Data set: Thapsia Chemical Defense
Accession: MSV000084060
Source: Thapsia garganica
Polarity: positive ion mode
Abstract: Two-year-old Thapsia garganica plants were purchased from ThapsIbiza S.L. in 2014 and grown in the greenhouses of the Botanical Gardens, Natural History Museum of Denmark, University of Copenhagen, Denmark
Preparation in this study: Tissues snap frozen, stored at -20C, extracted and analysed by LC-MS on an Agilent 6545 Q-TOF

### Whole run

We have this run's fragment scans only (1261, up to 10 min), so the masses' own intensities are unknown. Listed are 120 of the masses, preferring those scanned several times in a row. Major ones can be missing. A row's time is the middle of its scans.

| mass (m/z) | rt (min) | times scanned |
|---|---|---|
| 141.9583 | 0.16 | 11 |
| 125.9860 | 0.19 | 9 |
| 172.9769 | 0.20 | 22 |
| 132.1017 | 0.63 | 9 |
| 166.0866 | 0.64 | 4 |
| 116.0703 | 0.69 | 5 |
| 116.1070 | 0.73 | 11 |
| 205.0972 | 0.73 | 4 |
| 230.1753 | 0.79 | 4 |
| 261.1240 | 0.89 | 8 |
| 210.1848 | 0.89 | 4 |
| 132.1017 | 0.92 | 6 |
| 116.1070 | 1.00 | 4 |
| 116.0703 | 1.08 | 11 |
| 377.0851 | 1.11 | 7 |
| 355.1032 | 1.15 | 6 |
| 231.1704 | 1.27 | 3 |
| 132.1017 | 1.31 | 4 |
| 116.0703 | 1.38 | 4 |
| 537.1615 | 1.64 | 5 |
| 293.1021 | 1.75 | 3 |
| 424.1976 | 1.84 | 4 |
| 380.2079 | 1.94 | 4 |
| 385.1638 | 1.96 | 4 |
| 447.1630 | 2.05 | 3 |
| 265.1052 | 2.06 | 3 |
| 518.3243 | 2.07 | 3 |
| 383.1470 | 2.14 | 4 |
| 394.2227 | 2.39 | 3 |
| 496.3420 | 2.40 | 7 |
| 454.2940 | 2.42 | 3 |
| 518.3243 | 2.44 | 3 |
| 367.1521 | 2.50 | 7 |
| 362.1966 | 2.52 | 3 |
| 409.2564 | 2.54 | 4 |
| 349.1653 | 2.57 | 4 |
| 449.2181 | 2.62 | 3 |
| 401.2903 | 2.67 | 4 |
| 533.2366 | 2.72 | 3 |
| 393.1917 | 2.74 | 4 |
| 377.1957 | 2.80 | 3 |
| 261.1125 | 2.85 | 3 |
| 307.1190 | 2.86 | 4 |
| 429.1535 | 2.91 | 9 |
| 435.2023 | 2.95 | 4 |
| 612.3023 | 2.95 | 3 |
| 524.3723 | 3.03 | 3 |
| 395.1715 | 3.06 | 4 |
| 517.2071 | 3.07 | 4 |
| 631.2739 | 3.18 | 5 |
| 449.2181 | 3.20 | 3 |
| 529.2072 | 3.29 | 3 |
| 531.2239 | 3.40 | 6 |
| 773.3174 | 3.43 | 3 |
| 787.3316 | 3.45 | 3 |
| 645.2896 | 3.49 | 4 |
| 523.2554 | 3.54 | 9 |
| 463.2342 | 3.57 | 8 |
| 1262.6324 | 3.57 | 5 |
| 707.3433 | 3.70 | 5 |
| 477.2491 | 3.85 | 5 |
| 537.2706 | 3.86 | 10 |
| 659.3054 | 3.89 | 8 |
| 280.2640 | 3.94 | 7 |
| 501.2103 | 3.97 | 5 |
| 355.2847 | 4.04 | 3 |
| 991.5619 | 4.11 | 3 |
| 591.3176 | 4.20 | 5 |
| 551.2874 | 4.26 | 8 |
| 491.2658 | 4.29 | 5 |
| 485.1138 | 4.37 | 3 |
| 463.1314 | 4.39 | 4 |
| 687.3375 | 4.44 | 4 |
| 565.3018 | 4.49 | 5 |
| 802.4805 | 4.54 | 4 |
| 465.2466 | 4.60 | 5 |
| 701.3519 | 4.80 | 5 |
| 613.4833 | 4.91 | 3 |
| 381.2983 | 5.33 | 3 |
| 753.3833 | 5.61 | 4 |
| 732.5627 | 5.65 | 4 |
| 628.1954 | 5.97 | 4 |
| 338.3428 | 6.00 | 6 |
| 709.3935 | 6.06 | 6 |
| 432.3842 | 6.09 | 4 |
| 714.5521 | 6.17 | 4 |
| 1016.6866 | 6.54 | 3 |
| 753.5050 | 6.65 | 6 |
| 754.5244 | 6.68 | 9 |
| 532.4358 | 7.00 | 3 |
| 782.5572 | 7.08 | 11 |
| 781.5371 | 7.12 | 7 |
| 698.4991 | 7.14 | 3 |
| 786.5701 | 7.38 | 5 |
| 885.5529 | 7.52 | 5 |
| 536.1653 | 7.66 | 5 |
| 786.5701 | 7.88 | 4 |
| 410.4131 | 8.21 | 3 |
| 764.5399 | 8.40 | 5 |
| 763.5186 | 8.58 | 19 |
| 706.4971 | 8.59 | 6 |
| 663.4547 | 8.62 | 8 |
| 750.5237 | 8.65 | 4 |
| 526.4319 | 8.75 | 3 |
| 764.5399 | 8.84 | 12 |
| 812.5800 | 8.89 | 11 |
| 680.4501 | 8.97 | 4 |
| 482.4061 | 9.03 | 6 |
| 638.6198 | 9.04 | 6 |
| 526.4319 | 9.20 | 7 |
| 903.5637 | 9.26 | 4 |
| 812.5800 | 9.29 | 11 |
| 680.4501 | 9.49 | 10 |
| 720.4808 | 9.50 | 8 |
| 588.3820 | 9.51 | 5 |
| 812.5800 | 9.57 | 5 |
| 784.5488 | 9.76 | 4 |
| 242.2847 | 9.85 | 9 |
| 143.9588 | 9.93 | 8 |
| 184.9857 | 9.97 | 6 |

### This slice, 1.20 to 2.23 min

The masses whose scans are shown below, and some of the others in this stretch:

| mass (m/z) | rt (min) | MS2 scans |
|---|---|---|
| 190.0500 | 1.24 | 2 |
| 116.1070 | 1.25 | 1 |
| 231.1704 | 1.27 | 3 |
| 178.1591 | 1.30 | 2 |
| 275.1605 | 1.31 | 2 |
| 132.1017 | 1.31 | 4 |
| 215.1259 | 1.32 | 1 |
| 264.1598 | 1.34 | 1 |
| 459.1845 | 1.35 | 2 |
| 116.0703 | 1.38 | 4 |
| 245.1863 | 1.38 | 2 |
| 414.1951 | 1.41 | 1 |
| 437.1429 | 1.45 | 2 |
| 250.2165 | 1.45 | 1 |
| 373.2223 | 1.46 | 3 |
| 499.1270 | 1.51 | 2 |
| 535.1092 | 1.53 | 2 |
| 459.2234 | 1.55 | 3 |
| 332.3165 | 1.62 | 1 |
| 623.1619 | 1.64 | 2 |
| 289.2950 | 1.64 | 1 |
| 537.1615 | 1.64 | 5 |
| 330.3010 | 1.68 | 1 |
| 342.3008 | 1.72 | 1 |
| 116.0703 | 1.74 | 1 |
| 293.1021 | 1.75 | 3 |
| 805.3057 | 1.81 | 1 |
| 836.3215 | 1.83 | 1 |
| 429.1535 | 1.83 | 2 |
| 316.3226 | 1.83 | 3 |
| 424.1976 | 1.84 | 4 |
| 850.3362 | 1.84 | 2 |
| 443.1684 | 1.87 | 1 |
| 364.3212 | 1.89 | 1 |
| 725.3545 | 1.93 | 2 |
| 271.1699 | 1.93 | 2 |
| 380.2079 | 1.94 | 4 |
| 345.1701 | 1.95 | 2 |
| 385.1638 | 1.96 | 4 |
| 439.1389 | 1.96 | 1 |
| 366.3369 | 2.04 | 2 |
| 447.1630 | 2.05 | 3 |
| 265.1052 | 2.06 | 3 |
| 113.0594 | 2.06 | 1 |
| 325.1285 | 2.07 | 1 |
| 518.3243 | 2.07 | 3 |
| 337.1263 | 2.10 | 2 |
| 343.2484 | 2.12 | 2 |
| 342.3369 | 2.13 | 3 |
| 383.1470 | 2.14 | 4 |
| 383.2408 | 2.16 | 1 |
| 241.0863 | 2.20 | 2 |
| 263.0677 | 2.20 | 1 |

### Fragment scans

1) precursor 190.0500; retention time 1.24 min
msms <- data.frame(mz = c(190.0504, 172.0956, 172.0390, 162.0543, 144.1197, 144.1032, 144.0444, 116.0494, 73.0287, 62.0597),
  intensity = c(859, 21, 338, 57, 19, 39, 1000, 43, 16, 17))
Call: Likely Kynurenic acid, O=C(O)c1cc(=O)c2ccccc2[nH]1 (C10H7NO3, [M+H]+).
Assigned peaks: 190.0504 = precursor; 172.0390 = C10H6NO2+ loss of H2O; 162.0543 = C9H8NO2+ loss of CO; 144.0444 = C9H6NO+ loss of CH2O2; 116.0494 = C8H6N+ loss of C2H2O3
Possible structures for C10H7NO3 [M+H]+ (probability): 78% Kynurenic acid, O=C(O)c1cc(=O)c2ccccc2[nH]1; 4% 8-hydroxy-2-quinolinecarboxylic acid, O=C(O)c1ccc2cccc(O)c2n1; 18% none of these

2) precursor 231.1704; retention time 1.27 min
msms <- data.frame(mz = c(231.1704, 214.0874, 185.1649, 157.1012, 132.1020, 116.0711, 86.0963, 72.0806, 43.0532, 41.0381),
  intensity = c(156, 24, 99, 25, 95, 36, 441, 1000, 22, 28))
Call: [M+H]+ of C11H22N2O3; a weak lead is ValylIsoleucine, CCC(C)C(NC(=O)C(N)C(C)C)C(=O)O or something close to it. Likely class: Carboxylic acids and derivatives.
Assigned peaks: 231.1704 = precursor; 185.1649 = C10H21N2O+ loss of CH2O2; 132.1020 = C6H14NO2+ loss of C5H9NO; 86.0963 = C5H12N+; 72.0806 = C4H10N+

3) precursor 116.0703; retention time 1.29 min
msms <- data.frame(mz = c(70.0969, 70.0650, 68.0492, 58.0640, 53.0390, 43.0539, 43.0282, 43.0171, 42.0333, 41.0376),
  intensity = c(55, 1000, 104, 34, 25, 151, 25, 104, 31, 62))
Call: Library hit: Proline; C5H9NO2; [M+H]+; O=C(O)C1CCCN1. Compound class: Carboxylic acids and derivatives.
Assigned peaks: 70.0650 = C4H8N+ pyrrolinium (proline/pyrrolidine immonium); 68.0492 = C4H6N+ loss of CH4O2; 53.0390 = C4H5+ loss of CH5NO2; 43.0539 = C3H7+ loss of C2H3NO2; 42.0333 = C2H4N+ loss of C3H6O2; 41.0376 = C3H5+ loss of C2H5NO2

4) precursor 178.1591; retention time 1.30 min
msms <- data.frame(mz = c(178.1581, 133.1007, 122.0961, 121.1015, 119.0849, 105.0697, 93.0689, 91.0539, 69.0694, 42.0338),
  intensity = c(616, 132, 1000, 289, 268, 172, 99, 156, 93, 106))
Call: Likely formula C12H19N ([M+H]+, ion C12H20N+).
Assigned peaks: 178.1581 = precursor; 133.1007 = C10H13+ loss of C2H7N; 122.0961 = C8H12N+ loss of C4H8; 121.1015 = C9H13+ loss of C3H7N; 119.0849 = C9H11+ loss of C3H9N; 105.0697 = C8H9+ loss of C4H11N; 93.0689 = C7H9+ loss of C5H11N; 91.0539 = C7H7+ loss of C5H13N; 69.0694 = C5H9+; 42.0338 = C2H4N+

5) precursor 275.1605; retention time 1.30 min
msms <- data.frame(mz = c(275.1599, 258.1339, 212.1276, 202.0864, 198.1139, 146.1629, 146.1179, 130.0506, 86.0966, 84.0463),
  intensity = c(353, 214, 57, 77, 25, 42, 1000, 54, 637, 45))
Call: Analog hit: gamma-Glutamylleucine | CC(C)CC(N=C(O)CCC(N)C(=O)O)C(=O)O | [M+H]+ | delta +14.0157 | +CH2. Formula C12H22N2O5, [M+H]+. Probably one more CH2 (methylated form or homolog); the site is not known. Treat the relationship as a lead only.
Assigned peaks: 275.1599 = precursor; 258.1339 = C12H20NO5+ loss of NH3; 212.1276 = C11H18NO3+ loss of CH5NO2; 146.1179 = C7H16NO2+; 130.0506 = C5H8NO3+; 86.0966 = C5H12N+

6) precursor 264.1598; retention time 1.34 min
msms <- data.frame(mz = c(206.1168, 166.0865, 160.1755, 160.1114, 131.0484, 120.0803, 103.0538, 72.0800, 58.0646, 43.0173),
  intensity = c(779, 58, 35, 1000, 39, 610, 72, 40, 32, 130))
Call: Likely formula C15H21NO3 ([M+H]+, ion C15H22NO3+). Likely class: Carboxylic acids and derivatives.
Assigned peaks: 206.1168 = C12H16NO2+ loss of C3H6O; 166.0865 = C9H12NO2+ loss of C6H10O; 160.1114 = C11H14N+; 120.0803 = C8H10N+; 103.0538 = C8H7+; 43.0173 = C2H3O+
Possible structures for C15H21NO3 [M+H]+ (probability): 11% CC(=O)CC(C)(C)NC(Cc1ccccc1)C(=O)O (in silico); 89% none of these

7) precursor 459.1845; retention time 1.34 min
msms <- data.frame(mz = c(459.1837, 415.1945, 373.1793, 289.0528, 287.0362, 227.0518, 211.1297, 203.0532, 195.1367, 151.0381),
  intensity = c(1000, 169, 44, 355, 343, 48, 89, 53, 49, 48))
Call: Likely formula C19H32O11 ([M+Na]+, ion C19H32NaO11+).
Assigned peaks: 459.1837 = precursor; 415.1945 = C18H32NaO9+ loss of CO2; 287.0362 = C9H12NaO9+; 227.0518 = C8H12NaO6+; 211.1297 = C10H20NaO3+; 195.1367 = C12H19O2+; 151.0381 = C8H7O3+

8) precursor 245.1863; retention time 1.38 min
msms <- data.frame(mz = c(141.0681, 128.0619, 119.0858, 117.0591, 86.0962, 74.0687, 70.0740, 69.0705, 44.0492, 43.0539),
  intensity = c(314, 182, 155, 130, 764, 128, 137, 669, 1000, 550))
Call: [M+H]+ of C12H24N2O3; a weak lead is Leucylleucine, CC(C)CC(N)C(=O)NC(CC(C)C)C(=O)O or something close to it. Likely class: Carboxylic acids and derivatives.
Assigned peaks: 128.0619 = C10H8+•; 119.0858 = C9H11+; 86.0962 = C5H12N+; 69.0705 = C5H9+; 44.0492 = C2H6N+; 43.0539 = C3H7+

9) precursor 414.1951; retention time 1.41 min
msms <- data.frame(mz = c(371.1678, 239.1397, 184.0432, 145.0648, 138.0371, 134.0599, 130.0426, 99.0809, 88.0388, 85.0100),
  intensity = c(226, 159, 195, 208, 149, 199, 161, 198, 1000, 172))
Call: Fragments with one fitting formula: 99.0809 C6H11O+, 88.0388 C3H6NO2+. Formula: undetermined. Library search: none.

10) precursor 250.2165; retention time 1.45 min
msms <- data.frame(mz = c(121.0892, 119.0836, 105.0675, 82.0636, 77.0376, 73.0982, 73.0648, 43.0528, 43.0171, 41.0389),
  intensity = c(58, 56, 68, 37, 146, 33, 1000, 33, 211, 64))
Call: Ion formula probably C16H28NO+.
Assigned peaks: 77.0376 = C6H5+; 73.0648 = C4H9O+; 43.0171 = C2H3O+; 41.0389 = C3H5+

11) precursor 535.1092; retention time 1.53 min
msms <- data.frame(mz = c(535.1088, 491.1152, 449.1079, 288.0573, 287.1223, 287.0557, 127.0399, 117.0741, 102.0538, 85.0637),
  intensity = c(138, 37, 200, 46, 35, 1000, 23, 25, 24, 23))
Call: Likely formula C24H22O14 ([M+H]+, ion C24H23O14+).
Assigned peaks: 535.1088 = precursor; 449.1079 = C21H21O11+ loss of C3H2O3; 287.0557 = C15H11O6+

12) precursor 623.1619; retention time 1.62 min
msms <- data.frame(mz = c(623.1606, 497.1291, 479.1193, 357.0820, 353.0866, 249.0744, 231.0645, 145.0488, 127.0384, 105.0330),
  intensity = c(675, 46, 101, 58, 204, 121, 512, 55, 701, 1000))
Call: Ion formula probably C28H31O16+.
Assigned peaks: 623.1606 = precursor; 497.1291 = C22H25O13+; 479.1193 = C22H23O12+; 357.0820 = C15H17O10+; 353.0866 = C16H17O9+; 249.0744 = C13H13O5+; 231.0645 = C13H11O4+; 145.0488 = C6H9O4+; 127.0384 = C6H7O3+; 105.0330 = C7H5O+

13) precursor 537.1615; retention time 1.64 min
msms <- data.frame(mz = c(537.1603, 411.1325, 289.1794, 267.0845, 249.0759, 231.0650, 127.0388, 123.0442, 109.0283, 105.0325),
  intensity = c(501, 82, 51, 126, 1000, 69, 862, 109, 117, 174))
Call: Likely formula C25H28O13 ([M+H]+, ion C25H29O13+). Likely class: Benzene and substituted derivatives.
Assigned peaks: 537.1603 = precursor; 289.1794 = C18H25O3+; 267.0845 = C13H15O6+; 249.0759 = C13H13O5+; 231.0650 = C13H11O4+; 127.0388 = C6H7O3+; 123.0442 = C7H7O2+; 109.0283 = C6H5O2+; 105.0325 = C7H5O+

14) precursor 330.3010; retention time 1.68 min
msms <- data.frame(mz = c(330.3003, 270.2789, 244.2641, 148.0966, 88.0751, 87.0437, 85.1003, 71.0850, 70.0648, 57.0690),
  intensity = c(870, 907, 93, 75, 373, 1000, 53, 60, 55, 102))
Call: Composition C19H40NO3+; not identified further.
Assigned peaks: 330.3003 = precursor; 270.2789 = C17H36NO+ loss of C2H4O2; 244.2641 = C15H34NO+ loss of C4H6O2; 148.0966 = C6H14NO3+; 88.0751 = C4H10NO+; 87.0437 = C4H7O2+; 85.1003 = C6H13+; 71.0850 = C5H11+; 70.0648 = C4H8N+; 57.0690 = C4H9+
Possible structures for C19H39NO3 [M+H]+ (probability): 14% CCCCCCCCCCCCCN(CCO)CCOC(C)=O (in silico); 86% none of these

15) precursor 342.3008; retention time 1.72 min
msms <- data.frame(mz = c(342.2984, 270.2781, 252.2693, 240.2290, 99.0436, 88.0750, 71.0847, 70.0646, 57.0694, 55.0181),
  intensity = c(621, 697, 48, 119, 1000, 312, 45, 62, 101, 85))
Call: Composition C20H40NO3+; not identified further.
Assigned peaks: 342.2984 = precursor; 270.2781 = C17H36NO+ loss of C3H4O2; 252.2693 = C17H34N+ loss of C3H6O3; 99.0436 = C5H7O2+; 88.0750 = C4H10NO+; 71.0847 = C5H11+; 70.0646 = C4H8N+; 57.0694 = C4H9+; 55.0181 = C3H3O+

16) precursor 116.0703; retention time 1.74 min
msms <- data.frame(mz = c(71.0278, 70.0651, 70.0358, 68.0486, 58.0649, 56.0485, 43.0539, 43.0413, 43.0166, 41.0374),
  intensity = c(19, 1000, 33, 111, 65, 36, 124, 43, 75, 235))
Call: Tentatively Proline, O=C(O)C1CCCN1 (C5H9NO2, [M+H]+). Likely class: Carboxylic acids and derivatives.
Assigned peaks: 70.0651 = C4H8N+ loss of CH2O2; 68.0486 = C4H6N+ loss of CH4O2; 58.0649 = C3H8N+ loss of C2H2O2; 43.0539 = C3H7+ loss of C2H3NO2; 43.0166 = C2H3O+ loss of C3H7NO; 41.0374 = C3H5+ loss of C2H5NO2
Possible structures for C5H9NO2 [M+H]+ (probability): 59% Proline, O=C(O)C1CCCN1; 41% none of these

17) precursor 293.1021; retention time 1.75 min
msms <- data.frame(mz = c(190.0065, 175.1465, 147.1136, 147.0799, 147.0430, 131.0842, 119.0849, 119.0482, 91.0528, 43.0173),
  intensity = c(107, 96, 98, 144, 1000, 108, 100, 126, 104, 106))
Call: Likely formula C15H16O6 ([M+H]+, ion C15H17O6+).
Assigned peaks: 147.0799 = C10H11O+; 147.0430 = C9H7O2+; 131.0842 = C10H11+; 119.0849 = C9H11+; 119.0482 = C8H7O+; 43.0173 = C2H3O+

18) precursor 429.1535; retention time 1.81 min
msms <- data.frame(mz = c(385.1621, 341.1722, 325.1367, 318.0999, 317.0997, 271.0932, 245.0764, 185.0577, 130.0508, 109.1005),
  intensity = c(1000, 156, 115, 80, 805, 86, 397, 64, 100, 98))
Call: Ion formula probably C21H26NaO8+. A better scan would help confirm this.
Assigned peaks: 385.1621 = C20H26NaO6+ loss of CO2; 271.0932 = C14H16NaO4+; 245.0764 = C12H14NaO4+; 185.0577 = C10H10NaO2+; 109.1005 = C8H13+

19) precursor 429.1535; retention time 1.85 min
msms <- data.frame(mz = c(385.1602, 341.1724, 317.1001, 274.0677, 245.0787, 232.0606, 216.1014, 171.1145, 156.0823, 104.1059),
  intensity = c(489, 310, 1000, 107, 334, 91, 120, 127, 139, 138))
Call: Ion formula probably C21H26NaO8+. A better scan would help confirm this.
Assigned peaks: 385.1602 = C20H26NaO6+ loss of CO2; 274.0677 = C11H14O8+•

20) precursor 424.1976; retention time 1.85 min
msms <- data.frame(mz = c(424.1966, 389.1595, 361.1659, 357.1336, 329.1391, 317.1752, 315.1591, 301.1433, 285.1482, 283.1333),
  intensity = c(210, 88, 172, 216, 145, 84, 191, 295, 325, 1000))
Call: Reads as metal adduct ion.

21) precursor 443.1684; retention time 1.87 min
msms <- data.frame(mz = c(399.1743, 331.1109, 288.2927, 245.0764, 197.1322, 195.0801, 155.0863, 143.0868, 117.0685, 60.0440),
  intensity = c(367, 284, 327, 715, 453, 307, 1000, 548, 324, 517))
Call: Ion formula probably C22H28NaO8+. A better scan would help confirm this.
Assigned peaks: 399.1743 = C21H28NaO6+ loss of CO2; 245.0764 = C12H14NaO4+; 197.1322 = C15H17+; 195.0801 = C14H11O+; 155.0863 = C12H11+; 117.0685 = C9H9+

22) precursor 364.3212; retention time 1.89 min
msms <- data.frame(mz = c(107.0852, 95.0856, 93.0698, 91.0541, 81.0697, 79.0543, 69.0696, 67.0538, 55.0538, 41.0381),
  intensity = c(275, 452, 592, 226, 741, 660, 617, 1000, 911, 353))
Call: Likely formula C23H42NO2 ([M]+, ion C23H42NO2+). Likely class: Organonitrogen compounds.
Assigned peaks: 107.0852 = C8H11+; 95.0856 = C7H11+; 93.0698 = C7H9+; 91.0541 = C7H7+; 81.0697 = C6H9+; 79.0543 = C6H7+; 69.0696 = C5H9+; 67.0538 = C5H7+; 55.0538 = C4H7+; 41.0381 = C3H5+

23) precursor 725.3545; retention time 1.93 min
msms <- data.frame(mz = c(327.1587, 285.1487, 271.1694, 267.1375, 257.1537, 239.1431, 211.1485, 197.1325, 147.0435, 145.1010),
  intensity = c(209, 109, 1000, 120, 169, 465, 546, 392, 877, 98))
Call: Ion formula probably C40H53O12+.
Assigned peaks: 327.1587 = C20H23O4+; 285.1487 = C18H21O3+; 271.1694 = C18H23O2+; 267.1375 = C18H19O2+; 257.1537 = C17H21O2+; 239.1431 = C17H19O+; 211.1485 = C16H19+; 197.1325 = C15H17+; 147.0435 = C9H7O2+; 145.1010 = C11H13+

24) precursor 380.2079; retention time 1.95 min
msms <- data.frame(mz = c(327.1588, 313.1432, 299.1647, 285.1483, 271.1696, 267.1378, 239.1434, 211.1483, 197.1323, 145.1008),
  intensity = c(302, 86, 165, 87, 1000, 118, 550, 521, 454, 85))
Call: Likely formula C20H26O6 ([M+NH4]+, ion C20H30NO6+).
Assigned peaks: 327.1588 = C20H23O4+ loss of 2 H2O + NH3; 313.1432 = C19H21O4+; 299.1647 = C19H23O3+; 285.1483 = C18H21O3+; 271.1696 = C18H23O2+; 267.1378 = C18H19O2+; 239.1434 = C17H19O+; 211.1483 = C16H19+; 197.1323 = C15H17+; 145.1008 = C11H13+

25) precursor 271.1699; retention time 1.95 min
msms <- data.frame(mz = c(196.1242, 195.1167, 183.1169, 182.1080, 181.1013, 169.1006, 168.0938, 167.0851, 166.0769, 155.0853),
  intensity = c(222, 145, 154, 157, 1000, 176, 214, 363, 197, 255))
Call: Ion formula probably C18H23O2+.
Assigned peaks: 196.1242 = C15H16+•; 195.1167 = C15H15+ loss of C3H8O2; 183.1169 = C14H15+ loss of C4H8O2; 182.1080 = C14H14+•; 181.1013 = C14H13+ loss of C4H10O2; 169.1006 = C13H13+; 168.0938 = C13H12+•; 167.0851 = C13H11+; 166.0769 = C13H10+•; 155.0853 = C12H11+

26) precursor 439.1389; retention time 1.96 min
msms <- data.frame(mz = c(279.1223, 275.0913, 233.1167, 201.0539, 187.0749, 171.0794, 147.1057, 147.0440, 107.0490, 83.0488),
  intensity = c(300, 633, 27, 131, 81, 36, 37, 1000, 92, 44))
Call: Ion formula probably C24H23O8+.
Assigned peaks: 275.0913 = C15H15O5+; 201.0539 = C12H9O3+; 187.0749 = C12H11O2+; 147.0440 = C9H7O2+; 107.0490 = C7H7O+; 83.0488 = C5H7O+

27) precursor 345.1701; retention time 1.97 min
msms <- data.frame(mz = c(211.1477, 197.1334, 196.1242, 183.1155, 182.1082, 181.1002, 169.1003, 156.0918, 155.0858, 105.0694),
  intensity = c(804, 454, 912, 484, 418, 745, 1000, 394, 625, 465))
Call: Ion formula probably C20H25O5+.
Assigned peaks: 211.1477 = C16H19+; 197.1334 = C15H17+; 196.1242 = C15H16+•; 183.1155 = C14H15+; 182.1082 = C14H14+•; 181.1002 = C14H13+; 169.1003 = C13H13+; 155.0858 = C12H11+; 105.0694 = C8H9+

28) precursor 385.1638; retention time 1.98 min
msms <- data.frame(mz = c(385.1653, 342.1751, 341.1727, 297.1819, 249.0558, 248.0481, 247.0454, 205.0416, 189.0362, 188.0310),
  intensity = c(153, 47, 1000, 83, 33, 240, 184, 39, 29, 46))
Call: Elutes with scan 24, and together they fit one molecule, C20H26O6, as [M+NH4]+ there and [M+Na]+ here. The ion is then C20H26NaO6+.
Assigned peaks: 385.1653 = precursor; 341.1727 = C19H26NaO4+ loss of CO2; 297.1819 = C18H26NaO2+ loss of C2O4

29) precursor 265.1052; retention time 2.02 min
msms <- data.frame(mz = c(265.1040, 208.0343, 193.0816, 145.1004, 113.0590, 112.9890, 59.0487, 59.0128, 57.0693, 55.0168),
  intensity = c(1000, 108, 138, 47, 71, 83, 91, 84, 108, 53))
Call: Ion formula probably C12H18NaO5+.
Assigned peaks: 265.1040 = precursor; 208.0343 = C8H9NaO5+•; 145.1004 = C11H13+; 113.0590 = C6H9O2+; 59.0487 = C3H7O+; 59.0128 = C2H3O2+; 57.0693 = C4H9+; 55.0168 = C3H3O+

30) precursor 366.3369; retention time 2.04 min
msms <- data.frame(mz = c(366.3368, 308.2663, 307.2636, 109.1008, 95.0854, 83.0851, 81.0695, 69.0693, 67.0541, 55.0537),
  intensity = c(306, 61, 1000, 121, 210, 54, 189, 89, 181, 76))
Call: A weak lead: FA 18:2 ester of choline, C23H44NO2, [M]+.
Assigned peaks: 366.3368 = precursor; 307.2636 = C20H35O2+ loss of C3H9N; 109.1008 = C8H13+; 95.0854 = C7H11+; 83.0851 = C6H11+; 81.0695 = C6H9+; 69.0693 = C5H9+; 67.0541 = C5H7+; 55.0537 = C4H7+

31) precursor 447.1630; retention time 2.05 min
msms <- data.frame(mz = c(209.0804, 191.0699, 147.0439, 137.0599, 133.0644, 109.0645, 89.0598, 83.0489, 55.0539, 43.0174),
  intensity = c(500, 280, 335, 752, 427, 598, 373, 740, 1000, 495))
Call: Likely formula C21H28O9 ([M+Na]+, ion C21H28NaO9+).
Assigned peaks: 209.0804 = C11H13O4+; 191.0699 = C11H11O3+; 147.0439 = C9H7O2+; 137.0599 = C8H9O2+; 133.0644 = C9H9O+; 109.0645 = C7H9O+; 89.0598 = C4H9O2+; 83.0489 = C5H7O+; 55.0539 = C4H7+; 43.0174 = C2H3O+

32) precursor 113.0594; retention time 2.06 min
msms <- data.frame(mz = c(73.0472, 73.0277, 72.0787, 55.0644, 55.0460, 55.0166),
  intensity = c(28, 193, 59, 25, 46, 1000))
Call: Composition C6H9O2+; not identified further. A better scan would help confirm this.
Assigned peaks: 73.0277 = C3H5O2+ loss of C3H4; 55.0166 = C3H3O+ loss of C3H6O

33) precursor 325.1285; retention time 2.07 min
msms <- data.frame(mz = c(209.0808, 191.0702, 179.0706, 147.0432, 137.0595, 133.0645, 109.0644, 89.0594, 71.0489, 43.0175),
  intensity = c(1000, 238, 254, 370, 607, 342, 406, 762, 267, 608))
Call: Likely formula C16H20O7 ([M+H]+, ion C16H21O7+).
Assigned peaks: 209.0808 = C11H13O4+; 191.0702 = C11H11O3+; 179.0706 = C10H11O3+; 147.0432 = C9H7O2+; 137.0595 = C8H9O2+; 133.0645 = C9H9O+; 109.0644 = C7H9O+; 89.0594 = C4H9O2+; 71.0489 = C4H7O+; 43.0175 = C2H3O+
Possible structures for C16H20O7 [M+H]+ (probability): 13% COc1cc(C(O)C(C)OC(=O)C2(C)OC2C)cc2c1OCO2 (in silico); 87% none of these

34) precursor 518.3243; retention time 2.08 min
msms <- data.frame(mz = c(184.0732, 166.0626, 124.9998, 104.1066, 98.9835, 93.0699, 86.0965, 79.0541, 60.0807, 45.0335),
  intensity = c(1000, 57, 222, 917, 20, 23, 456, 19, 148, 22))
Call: LPC 18:3, C26H48NO7P, [M+H]+; lysophosphatidylcholine by its class-specific fragments.
Assigned peaks: 184.0732 = C5H15NO4P+; 166.0626 = C5H13NO3P+; 124.9998 = C2H6O4P+; 104.1066 = C5H14NO+; 86.0965 = C5H12N+; 60.0807 = C3H10N+

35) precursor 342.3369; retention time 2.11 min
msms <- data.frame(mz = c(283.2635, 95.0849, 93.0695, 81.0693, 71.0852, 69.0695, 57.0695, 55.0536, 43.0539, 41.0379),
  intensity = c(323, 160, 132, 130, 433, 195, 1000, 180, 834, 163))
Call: [M]+ of C21H44NO2; a weak lead is hexadecanoylcholine, CCCCCCCCCCCCCCCC(=O)OCC[N+](C)(C)C or something close to it.
Assigned peaks: 283.2635 = C18H35O2+ loss of C3H9N; 95.0849 = C7H11+; 93.0695 = C7H9+; 81.0693 = C6H9+; 71.0852 = C5H11+; 69.0695 = C5H9+; 57.0695 = C4H9+; 55.0536 = C4H7+; 43.0539 = C3H7+; 41.0379 = C3H5+

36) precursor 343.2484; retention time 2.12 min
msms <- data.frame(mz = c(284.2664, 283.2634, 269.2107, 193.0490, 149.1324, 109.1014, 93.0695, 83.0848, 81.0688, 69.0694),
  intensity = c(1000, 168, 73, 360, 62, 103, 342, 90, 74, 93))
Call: Ion formula probably C19H35O5+. A better scan would help confirm this. Much of the strong signal is not assigned to this ion.

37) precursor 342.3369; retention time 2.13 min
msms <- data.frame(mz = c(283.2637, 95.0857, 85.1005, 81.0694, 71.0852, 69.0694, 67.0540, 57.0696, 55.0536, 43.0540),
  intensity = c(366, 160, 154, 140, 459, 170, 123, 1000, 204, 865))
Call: [M]+ of C21H44NO2; a weak lead is hexadecanoylcholine, CCCCCCCCCCCCCCCC(=O)OCC[N+](C)(C)C or something close to it.
Assigned peaks: 283.2637 = C18H35O2+ loss of C3H9N; 95.0857 = C7H11+; 85.1005 = C6H13+; 81.0694 = C6H9+; 71.0852 = C5H11+; 69.0694 = C5H9+; 67.0540 = C5H7+; 57.0696 = C4H9+; 55.0536 = C4H7+; 43.0540 = C3H7+

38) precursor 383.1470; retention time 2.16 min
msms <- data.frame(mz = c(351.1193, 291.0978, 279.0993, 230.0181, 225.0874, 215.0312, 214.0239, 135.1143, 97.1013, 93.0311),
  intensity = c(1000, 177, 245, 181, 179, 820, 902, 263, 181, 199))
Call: Ion formula probably C20H24NaO6+.
Assigned peaks: 351.1193 = C19H20NaO5+ loss of CH4O; 291.0978 = C17H16NaO3+ loss of C3H8O3; 230.0181 = C10H7NaO5+•; 225.0874 = C13H14NaO2+; 215.0312 = C10H8NaO4+; 214.0239 = C10H7NaO4+•; 97.1013 = C7H13+; 93.0311 = C4H6NaO+

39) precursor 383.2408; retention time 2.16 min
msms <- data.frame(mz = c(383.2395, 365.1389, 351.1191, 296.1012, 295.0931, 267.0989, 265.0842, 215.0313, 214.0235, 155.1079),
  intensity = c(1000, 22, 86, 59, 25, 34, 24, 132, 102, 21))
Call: Ion formula probably C19H36NaO6+. This ion alone may not settle the call.

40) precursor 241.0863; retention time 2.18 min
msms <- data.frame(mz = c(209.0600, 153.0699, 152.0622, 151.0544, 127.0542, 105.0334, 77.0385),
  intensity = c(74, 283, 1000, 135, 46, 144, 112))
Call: [M+H]+ of Methyl 2-benzoylbenzoate (C15H12O3); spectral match. COC(=O)c1ccccc1C(=O)c1ccccc1.
Assigned peaks: 209.0600 = C14H9O2+ loss of CH4O; 153.0699 = C12H9+ loss of C3H4O3; 152.0622 = C12H8+•; 151.0544 = C12H7+ loss of C3H6O3; 127.0542 = C10H7+; 105.0334 = C7H5O+ benzoyl; 77.0385 = C6H5+ phenyl

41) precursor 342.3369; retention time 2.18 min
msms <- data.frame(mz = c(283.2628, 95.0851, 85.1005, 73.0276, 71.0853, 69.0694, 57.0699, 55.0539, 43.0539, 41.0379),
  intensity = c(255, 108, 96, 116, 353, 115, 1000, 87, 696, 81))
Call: [M]+ of C21H44NO2; a weak lead is hexadecanoylcholine, CCCCCCCCCCCCCCCC(=O)OCC[N+](C)(C)C or something close to it.
Assigned peaks: 283.2628 = C18H35O2+ loss of C3H9N; 95.0851 = C7H11+; 85.1005 = C6H13+; 73.0276 = C3H5O2+; 71.0853 = C5H11+; 69.0694 = C5H9+; 57.0699 = C4H9+; 55.0539 = C4H7+; 43.0539 = C3H7+; 41.0379 = C3H5+

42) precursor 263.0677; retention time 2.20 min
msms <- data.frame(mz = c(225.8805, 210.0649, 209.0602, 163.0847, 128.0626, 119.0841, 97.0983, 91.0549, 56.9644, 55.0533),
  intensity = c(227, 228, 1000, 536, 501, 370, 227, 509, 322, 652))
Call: Elutes with scan 40, and the two masses fit one molecule, C15H12O3, as [M+H]+ there and [M+Na]+ here. So this ion is probably C15H12NaO3+.
Assigned peaks: 209.0602 = C14H9O2+ loss of CH3NaO; 128.0626 = C10H8+•; 91.0549 = C7H7+; 55.0533 = C4H7+

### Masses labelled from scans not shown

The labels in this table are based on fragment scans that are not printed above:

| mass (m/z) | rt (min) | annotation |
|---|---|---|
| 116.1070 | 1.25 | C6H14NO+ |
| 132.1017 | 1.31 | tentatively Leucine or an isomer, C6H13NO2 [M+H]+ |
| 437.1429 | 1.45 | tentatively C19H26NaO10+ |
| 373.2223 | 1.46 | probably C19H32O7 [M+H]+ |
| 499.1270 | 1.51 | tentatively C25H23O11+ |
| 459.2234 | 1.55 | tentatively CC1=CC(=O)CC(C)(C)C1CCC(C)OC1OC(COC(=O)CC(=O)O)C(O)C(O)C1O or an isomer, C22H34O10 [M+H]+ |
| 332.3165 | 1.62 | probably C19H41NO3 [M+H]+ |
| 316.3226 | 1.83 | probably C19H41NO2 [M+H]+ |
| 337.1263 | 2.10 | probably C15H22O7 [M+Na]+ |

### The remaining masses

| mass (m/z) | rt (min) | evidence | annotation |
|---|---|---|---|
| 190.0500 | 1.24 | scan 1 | likely Kynurenic acid, C10H7NO3 [M+H]+ |
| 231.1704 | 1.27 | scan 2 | tentatively ValylIsoleucine or an isomer, C11H22N2O3 [M+H]+ |
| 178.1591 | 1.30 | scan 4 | probably C12H19N [M+H]+ |
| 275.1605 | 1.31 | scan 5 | probably C12H22N2O5 [M+H]+ |
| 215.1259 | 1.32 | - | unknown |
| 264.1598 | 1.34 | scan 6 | probably C15H21NO3 [M+H]+ |
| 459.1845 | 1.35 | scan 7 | probably C19H32O11 [M+Na]+ |
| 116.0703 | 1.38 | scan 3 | putatively Proline, C5H9NO2 [M+H]+ |
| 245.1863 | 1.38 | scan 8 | tentatively Leucylleucine or an isomer, C12H24N2O3 [M+H]+ |
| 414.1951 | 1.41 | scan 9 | unknown |
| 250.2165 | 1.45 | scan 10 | tentatively C16H28NO+ |
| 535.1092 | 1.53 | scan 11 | probably C24H22O14 [M+H]+ |
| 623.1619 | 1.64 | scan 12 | tentatively C28H31O16+ |
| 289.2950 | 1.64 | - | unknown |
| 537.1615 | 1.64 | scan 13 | probably C25H28O13 [M+H]+ |
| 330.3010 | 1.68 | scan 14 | C19H40NO3+ |
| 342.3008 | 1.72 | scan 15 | C20H40NO3+ |
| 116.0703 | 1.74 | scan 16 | tentatively Proline, C5H9NO2 [M+H]+ |
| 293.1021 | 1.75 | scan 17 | probably C15H16O6 [M+H]+ |
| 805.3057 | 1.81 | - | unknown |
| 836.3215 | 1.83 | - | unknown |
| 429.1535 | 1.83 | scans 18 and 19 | tentatively C21H26NaO8+ |
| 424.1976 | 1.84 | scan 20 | probably a metal adduct ion |
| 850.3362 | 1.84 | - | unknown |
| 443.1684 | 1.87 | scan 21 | tentatively C22H28NaO8+ |
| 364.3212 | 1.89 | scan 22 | probably C23H42NO2 [M]+ |
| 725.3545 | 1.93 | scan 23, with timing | probably [2M+H]+ of the molecule that gives 380.2079 (C20H26O6) |
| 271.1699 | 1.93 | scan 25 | tentatively C18H23O2+ |
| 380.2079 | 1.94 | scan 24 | probably C20H26O6 [M+NH4]+ |
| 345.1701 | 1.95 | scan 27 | tentatively C20H25O5+ |
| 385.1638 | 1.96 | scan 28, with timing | probably [M+Na]+ of the molecule that gives 380.2079 (C20H26O6) |
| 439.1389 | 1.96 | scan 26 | tentatively C24H23O8+ |
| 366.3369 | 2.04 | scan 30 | tentatively FA 18:2 ester of choline, C23H44NO2 [M]+ |
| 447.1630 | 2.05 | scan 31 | probably C21H28O9 [M+Na]+ |
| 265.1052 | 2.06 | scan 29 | tentatively C12H18NaO5+ |
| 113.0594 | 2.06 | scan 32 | probably C6H9O2+ |
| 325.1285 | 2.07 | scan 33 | probably C16H20O7 [M+H]+ |
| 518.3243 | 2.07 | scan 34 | LPC 18:3, C26H48NO7P [M+H]+ |
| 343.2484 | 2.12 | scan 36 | tentatively C19H35O5+ (the spectrum may be mixed) |
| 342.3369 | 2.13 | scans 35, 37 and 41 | tentatively hexadecanoylcholine or an isomer, C21H44NO2 [M]+ |
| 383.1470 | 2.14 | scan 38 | tentatively C20H24NaO6+ |
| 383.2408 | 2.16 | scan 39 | tentatively C19H36NaO6+ |
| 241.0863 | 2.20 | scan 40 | putatively Methyl 2-benzoylbenzoate, C15H12O3 [M+H]+, usually a lab contaminant |
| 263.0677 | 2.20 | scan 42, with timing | probably [M+Na]+ of the molecule that gives 241.0863 (putatively Methyl 2-benzoylbenzoate), usually a lab contaminant |

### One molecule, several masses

- At 1.94 min, 3 masses probably come from one molecule, C20H26O6: 380.2079 [M+NH4]+, 385.1638 [M+Na]+ and 725.3545 [2M+H]+.
- At 2.20 min, 2 masses probably come from one molecule, putatively Methyl 2-benzoylbenzoate (C15H12O3), usually a lab contaminant: 241.0863 [M+H]+ and 263.0677 [M+Na]+.